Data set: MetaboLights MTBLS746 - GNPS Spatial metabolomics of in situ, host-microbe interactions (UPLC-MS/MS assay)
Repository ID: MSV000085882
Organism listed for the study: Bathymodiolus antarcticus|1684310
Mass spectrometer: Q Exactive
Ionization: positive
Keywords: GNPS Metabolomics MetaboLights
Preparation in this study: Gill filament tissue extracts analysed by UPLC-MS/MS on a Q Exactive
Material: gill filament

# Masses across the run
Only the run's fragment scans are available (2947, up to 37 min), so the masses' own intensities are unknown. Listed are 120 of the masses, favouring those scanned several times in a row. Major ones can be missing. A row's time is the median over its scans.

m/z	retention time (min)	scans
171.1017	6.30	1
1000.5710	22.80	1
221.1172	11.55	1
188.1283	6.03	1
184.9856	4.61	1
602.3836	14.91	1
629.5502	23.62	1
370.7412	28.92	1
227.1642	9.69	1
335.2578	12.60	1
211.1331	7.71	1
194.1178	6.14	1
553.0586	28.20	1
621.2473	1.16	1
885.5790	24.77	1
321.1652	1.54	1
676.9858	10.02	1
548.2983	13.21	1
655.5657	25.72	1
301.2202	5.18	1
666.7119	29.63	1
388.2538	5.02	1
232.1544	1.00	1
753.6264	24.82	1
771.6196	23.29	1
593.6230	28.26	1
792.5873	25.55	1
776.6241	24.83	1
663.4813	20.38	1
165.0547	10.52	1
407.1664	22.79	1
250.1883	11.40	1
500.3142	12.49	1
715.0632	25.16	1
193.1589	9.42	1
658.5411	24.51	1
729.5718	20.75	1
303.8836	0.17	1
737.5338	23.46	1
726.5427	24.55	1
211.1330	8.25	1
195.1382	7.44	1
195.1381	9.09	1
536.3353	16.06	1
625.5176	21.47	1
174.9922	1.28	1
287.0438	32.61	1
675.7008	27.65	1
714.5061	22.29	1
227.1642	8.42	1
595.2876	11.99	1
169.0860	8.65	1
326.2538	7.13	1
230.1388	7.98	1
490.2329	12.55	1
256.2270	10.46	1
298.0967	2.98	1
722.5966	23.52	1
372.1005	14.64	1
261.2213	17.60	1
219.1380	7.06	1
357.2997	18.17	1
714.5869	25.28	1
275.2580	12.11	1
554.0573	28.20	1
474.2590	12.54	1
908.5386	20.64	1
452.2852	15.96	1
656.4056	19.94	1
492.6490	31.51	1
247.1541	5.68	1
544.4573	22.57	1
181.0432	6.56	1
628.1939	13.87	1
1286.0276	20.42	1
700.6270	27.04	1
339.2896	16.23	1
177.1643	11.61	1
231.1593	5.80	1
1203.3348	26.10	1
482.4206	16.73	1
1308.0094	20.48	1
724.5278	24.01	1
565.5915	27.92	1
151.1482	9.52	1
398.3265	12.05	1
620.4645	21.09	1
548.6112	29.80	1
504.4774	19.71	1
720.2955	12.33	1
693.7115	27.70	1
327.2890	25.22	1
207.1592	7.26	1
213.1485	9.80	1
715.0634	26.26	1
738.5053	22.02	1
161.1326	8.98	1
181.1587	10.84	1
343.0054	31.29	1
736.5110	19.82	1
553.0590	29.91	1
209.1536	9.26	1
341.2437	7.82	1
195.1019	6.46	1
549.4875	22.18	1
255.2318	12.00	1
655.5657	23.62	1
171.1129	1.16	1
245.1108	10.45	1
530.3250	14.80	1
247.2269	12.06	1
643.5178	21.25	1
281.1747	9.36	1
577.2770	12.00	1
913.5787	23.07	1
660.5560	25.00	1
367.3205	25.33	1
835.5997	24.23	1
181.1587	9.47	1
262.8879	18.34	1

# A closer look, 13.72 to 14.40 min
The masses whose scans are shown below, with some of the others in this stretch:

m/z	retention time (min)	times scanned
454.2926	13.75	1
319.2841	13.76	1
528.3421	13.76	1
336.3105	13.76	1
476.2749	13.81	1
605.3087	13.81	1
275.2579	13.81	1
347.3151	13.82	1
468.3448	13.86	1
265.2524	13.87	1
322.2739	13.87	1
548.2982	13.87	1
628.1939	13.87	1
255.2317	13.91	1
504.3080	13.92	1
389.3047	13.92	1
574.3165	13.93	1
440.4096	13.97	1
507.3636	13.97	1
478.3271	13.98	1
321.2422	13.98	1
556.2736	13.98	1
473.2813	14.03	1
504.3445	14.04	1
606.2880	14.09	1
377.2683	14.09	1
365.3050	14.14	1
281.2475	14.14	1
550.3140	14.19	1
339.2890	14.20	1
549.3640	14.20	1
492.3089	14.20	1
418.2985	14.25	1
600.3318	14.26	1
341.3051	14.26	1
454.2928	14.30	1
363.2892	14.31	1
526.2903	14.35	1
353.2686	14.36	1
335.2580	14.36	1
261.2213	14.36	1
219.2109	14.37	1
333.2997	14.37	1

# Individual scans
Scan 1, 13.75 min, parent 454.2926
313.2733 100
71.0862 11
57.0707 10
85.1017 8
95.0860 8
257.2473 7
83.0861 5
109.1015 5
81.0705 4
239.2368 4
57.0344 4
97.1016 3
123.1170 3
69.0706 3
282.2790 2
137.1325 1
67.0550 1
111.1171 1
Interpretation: Fragment formulas: 85.1017 C6H13+, 71.0862 C5H11+, 57.0707 C4H9+. [M+H]+ of LPE 16:0, C21H44NO7P (rule-based lipid annotation).

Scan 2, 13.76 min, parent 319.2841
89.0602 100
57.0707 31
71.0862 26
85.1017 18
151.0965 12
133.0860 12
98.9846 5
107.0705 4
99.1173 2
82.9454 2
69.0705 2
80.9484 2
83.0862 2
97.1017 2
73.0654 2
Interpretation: Assigned product ions: 151.0965 C6H15O4+, 85.1017 C6H13+, 71.0862 C5H11+, 57.0707 C4H9+. Likely formula C18H38O4 ([M+H]+, ion C18H39O4+). Confidence 0.99.

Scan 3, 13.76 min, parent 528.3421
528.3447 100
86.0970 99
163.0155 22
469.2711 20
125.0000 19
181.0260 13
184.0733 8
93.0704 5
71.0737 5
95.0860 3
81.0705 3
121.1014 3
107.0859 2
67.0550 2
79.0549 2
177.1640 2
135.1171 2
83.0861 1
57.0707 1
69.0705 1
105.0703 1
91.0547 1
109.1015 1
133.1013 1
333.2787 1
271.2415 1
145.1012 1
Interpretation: Tentative formulas, best first: C26H52NNaO6P+ 0.45. Losses from the precursor: C3H9N to 469.2711. By mass alone: 86.0970 C5H12N+.

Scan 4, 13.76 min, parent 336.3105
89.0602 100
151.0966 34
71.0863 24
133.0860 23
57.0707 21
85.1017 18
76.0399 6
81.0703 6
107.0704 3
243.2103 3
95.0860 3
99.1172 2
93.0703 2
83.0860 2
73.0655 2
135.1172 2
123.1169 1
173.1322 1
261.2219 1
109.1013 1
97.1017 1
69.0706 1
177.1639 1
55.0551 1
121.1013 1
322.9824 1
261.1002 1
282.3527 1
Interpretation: Comes out with scan 2, and together they fit one molecule, C18H38O4, as [M+H]+ there and [M+NH4]+ here. Peaks explained: 151.0966 C6H15O4+, 71.0863 C5H11+, 57.0707 C4H9+. Triethylene Glycol Monododecyl Ether, CCCCCCCCCCCCOCCOCCOCCO or a close isomer (C18H38O4, [M+NH4]+). Confidence 0.96. Likely class: Organooxygen compounds.
Possible structures for C18H38O4 [M+NH4]+ (probability):
Triethylene Glycol Monododecyl Ether, CCCCCCCCCCCCOCCOCCOCCO: 0.47
2-[2-[2-(10-methylundecoxy)ethoxy]ethoxy]ethanol, CC(C)CCCCCCCCCOCCOCCOCCO: 0.03
not listed: 0.50

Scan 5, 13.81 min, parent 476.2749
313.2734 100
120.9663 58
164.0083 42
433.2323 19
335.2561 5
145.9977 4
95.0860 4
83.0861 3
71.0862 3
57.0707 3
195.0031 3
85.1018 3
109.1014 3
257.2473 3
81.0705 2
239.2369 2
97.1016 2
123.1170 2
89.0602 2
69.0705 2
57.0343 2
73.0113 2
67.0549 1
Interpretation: Elutes with scan 1, and the two masses fit one molecule, C21H44NO7P, as [M+H]+ there and [M+Na]+ here. That would make the ion C21H44NNaO7P+.

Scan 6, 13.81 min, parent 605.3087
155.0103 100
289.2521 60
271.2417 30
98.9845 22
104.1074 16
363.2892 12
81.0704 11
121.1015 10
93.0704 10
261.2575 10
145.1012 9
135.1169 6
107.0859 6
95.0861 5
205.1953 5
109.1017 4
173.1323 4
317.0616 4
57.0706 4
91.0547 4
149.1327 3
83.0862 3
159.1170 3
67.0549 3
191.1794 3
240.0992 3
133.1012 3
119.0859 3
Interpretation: Assigned ions: 363.2892 C23H39O3+, 155.0103 C3H8O5P+, 121.1015 C9H13+, 98.9845 H4O4P+, 93.0704 C7H9+, 81.0704 C6H9+. Best ion formula, uncertain: C29H50O11P+. Confidence 0.71.

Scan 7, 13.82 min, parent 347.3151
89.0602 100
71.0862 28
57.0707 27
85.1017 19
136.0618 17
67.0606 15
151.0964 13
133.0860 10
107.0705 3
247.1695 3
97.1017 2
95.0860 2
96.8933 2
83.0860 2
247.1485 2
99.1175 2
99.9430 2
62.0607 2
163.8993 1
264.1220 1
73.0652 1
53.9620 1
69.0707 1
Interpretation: Peaks explained: 151.0964 C6H15O4+, 85.1017 C6H13+, 71.0862 C5H11+, 57.0707 C4H9+. [M+H]+ of C20H42O4; a weak lead is 2-[2-(2-tetradecoxyethoxy)ethoxy]ethanol, CCCCCCCCCCCCCCOCCOCCOCCO or something close to it. Confidence 0.70.

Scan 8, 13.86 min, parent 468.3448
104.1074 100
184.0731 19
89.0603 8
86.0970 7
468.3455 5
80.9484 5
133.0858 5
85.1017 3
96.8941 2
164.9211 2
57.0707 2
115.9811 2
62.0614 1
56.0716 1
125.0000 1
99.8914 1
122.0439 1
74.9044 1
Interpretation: Probably LPC O-15:0, C23H50NO6P, as [M+H]+. Confidence 0.84.

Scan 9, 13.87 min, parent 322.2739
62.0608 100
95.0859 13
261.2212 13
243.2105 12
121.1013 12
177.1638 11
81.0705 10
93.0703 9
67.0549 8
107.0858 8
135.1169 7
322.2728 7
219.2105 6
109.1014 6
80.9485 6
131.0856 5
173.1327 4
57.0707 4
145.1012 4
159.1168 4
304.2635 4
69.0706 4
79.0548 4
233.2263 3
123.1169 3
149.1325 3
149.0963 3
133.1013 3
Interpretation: Assigned ions: 95.0859 C7H11+, 62.0608 C2H8NO+. Tentatively the lipid NAE 18:3 (C20H35NO2, [M+H]+). Confidence 0.96.

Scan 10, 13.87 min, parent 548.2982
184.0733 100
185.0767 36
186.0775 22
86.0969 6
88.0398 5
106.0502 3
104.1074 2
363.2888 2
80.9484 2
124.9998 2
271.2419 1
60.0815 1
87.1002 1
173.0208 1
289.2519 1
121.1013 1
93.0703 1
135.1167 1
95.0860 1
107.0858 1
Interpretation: Assigned product ions: 184.0733 C5H15NO4P+, 88.0398 C3H6NO2+, 86.0969 C5H12N+. Tentatively the lipid LPS 20:3 (C26H46NO9P, [M+H]+). Confidence 0.58.

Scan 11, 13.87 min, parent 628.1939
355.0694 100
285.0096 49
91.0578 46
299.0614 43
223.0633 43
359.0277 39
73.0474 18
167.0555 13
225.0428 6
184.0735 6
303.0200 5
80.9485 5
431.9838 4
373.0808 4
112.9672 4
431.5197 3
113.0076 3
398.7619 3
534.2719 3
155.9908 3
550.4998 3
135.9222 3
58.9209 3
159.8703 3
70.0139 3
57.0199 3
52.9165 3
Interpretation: Reads as siloxane background ion. Confidence 0.95.

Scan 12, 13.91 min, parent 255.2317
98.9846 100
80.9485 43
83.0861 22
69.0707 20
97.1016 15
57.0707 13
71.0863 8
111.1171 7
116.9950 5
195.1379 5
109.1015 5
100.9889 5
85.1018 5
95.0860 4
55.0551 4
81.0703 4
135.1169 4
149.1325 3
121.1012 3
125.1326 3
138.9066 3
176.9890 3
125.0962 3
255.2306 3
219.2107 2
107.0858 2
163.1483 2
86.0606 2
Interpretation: Assigned ions: 111.1171 C8H15+, 97.1016 C7H13+, 83.0861 C6H11+, 71.0863 C5H11+, 69.0707 C5H9+, 57.0707 C4H9+. Composition C16H31O2+; not identified further.

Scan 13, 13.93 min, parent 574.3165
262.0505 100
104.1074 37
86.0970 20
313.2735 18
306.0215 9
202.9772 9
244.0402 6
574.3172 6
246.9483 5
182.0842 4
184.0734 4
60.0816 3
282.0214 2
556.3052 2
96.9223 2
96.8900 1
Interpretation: Tentative formulas, best first: C27H48N3O8S+ 0.19. By mass alone: 104.1074 C5H14NO+, 86.0970 C5H12N+.

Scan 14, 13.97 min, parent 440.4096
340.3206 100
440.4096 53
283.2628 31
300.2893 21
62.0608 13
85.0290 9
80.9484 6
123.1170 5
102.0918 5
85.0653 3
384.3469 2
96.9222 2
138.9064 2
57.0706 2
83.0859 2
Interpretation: Fragment formulas: 123.1170 C9H15+, 85.0290 C4H5O2+, 62.0608 C2H8NO+. Likely formula C27H53NO3 ([M+H]+, ion C27H54NO3+).

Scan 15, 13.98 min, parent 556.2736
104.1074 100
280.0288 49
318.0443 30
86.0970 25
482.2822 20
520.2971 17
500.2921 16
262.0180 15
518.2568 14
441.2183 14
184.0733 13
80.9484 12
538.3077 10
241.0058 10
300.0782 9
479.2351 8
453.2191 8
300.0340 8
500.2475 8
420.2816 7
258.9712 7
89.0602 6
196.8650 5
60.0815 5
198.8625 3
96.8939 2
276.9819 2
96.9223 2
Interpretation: Losses from the precursor: HCl to 520.2971. By mass alone: 104.1074 C5H14NO+, 89.0602 C4H9O2+, 86.0970 C5H12N+, 60.0815 C3H10N+.

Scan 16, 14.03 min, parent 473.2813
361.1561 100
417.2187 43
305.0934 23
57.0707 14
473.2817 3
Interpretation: Likely formula C28H41O4P ([M+H]+, ion C28H42O4P+). Confidence 0.80. Likely class: Organic phosphoric acids and derivatives.
Possible structures for C28H41O4P [M+H]+ (probability):
CC(C)(C)c1cc2c(c(C(C)(C)C)c1)OP(=O)(O)Oc1c-2cc(C(C)(C)C)cc1C(C)(C)C: 0.49
not listed: 0.51

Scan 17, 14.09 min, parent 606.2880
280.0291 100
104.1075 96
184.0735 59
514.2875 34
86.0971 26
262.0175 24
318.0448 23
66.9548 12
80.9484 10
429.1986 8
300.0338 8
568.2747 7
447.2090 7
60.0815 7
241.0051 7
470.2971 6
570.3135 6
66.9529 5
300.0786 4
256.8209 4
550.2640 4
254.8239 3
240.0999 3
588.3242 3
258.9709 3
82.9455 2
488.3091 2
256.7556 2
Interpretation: Tentative formulas, best first: C24H49NO14P+ 0.19. By mass alone: 104.1075 C5H14NO+, 86.0971 C5H12N+, 60.0815 C3H10N+.

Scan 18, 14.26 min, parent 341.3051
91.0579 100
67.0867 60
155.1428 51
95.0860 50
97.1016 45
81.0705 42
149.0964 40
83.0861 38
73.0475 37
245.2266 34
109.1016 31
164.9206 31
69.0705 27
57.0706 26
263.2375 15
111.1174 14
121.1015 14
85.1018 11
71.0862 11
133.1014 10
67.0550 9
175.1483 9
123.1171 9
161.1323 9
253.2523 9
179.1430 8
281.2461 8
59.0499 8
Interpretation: Assigned product ions: 155.1428 C10H19O+, 149.0964 C10H13O+, 97.1016 C7H13+, 95.0860 C7H11+, 83.0861 C6H11+, 81.0705 C6H9+. Best ion formula, uncertain: C21H41O3+. Confidence 0.85.

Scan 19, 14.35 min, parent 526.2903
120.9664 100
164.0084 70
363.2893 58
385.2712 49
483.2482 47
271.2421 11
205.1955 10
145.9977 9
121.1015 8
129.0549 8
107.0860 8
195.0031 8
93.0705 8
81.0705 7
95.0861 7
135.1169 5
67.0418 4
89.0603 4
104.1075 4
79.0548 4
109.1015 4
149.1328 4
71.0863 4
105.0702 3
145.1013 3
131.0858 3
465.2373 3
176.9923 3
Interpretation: Fragment formulas: 483.2482 C23H41NaO7P+, 164.0084 C2H8NNaO4P+. Composition C25H46NNaO7P+; not identified further. Confidence 0.97. Likely class: Glycerophospholipids.

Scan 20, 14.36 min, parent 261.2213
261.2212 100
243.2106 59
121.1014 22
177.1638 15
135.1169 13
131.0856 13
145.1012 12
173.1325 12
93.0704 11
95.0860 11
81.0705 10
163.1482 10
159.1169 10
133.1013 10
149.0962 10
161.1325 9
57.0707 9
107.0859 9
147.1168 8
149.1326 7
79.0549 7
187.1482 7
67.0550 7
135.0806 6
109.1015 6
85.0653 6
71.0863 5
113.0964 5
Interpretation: Peaks explained: 243.2106 C18H27+, 121.1014 C9H13+. Composition C18H29O+; not identified further. Possibly formed in the source. Confidence 1.00.

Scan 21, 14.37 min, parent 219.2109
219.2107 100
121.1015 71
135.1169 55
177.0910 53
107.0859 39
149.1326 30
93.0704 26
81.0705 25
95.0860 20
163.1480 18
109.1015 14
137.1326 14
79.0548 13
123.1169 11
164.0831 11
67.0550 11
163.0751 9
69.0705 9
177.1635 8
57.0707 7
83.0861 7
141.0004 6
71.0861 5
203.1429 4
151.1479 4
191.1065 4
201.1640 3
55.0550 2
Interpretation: Assigned ions: 135.1169 C10H15+, 121.1015 C9H13+, 107.0859 C8H11+. Composition C16H27+; not identified further. Confidence 1.00.

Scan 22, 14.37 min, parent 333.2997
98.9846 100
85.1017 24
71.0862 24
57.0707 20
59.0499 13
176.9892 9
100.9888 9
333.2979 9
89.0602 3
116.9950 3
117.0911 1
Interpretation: Best ion formula, uncertain: C19H41O4+. The call may need more than this one scan. Much of the strong signal is not assigned to this ion.

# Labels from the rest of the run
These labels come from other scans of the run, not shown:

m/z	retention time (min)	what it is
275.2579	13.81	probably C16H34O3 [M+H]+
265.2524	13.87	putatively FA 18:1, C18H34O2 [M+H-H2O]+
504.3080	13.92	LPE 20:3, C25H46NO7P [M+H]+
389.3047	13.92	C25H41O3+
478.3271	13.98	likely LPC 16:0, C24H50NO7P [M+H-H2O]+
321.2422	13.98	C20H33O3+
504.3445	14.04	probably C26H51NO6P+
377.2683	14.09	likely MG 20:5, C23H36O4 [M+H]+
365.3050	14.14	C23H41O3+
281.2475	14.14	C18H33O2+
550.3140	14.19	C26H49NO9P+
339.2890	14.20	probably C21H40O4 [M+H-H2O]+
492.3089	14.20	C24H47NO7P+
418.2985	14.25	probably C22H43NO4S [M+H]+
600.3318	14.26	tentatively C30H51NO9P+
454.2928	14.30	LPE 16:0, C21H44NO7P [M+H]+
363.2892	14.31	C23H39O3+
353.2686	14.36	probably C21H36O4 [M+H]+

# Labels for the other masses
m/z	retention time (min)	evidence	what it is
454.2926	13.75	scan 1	LPE 16:0, C21H44NO7P [M+H]+
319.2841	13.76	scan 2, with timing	probably [M+H]+ of the molecule that gives 336.3105 (Triethylene Glycol Monododecyl Ether or an isomer), usually a lab contaminant
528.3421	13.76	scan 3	unassigned
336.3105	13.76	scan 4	Triethylene Glycol Monododecyl Ether or an isomer, C18H38O4 [M+NH4]+, usually a lab contaminant
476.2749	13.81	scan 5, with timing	probably [M+Na]+ of the molecule that gives 454.2926 (LPE 16:0)
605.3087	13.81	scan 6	tentatively C29H50O11P+
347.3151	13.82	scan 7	tentatively 2-[2-(2-tetradecoxyethoxy)ethoxy]ethanol or an isomer, C20H42O4 [M+H]+, usually a lab contaminant
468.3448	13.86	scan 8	likely LPC O-15:0, C23H50NO6P [M+H]+
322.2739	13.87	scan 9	tentatively NAE 18:3, C20H35NO2 [M+H]+
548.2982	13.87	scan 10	tentatively LPS 20:3, C26H46NO9P [M+H]+
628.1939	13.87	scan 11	probably a siloxane background ion
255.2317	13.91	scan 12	probably C16H31O2+
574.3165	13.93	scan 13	unassigned
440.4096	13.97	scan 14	probably C27H53NO3 [M+H]+
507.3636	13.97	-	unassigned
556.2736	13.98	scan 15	unassigned
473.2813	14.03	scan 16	probably C28H41O4P [M+H]+
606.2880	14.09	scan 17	unassigned
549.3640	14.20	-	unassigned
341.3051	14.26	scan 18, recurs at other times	tentatively C21H41O3+ (perhaps background, or a peak's tail)
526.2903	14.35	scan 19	C25H46NNaO7P+
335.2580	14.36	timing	probably [M+H-H2O]+ of the molecule that gives 353.2686 (C21H36O4)
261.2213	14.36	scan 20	C18H29O+
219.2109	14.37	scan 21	C16H27+
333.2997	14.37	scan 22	tentatively C19H41O4+ (the spectrum may be mixed)

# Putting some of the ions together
- At 13.75 min, 2 masses probably come from one molecule, LPE 16:0 (C21H44NO7P): 454.2926 [M+H]+ and 476.2749 [M+Na]+.
- At 13.76 min, 2 masses probably come from one molecule, Triethylene Glycol Monododecyl Ether or an isomer (C18H38O4), usually a lab contaminant: 336.3105 [M+NH4]+ and 319.2841 [M+H]+.
- At 14.36 min, 2 masses probably come from one molecule, C21H36O4: 353.2686 [M+H]+ and 335.2580 [M+H-H2O]+.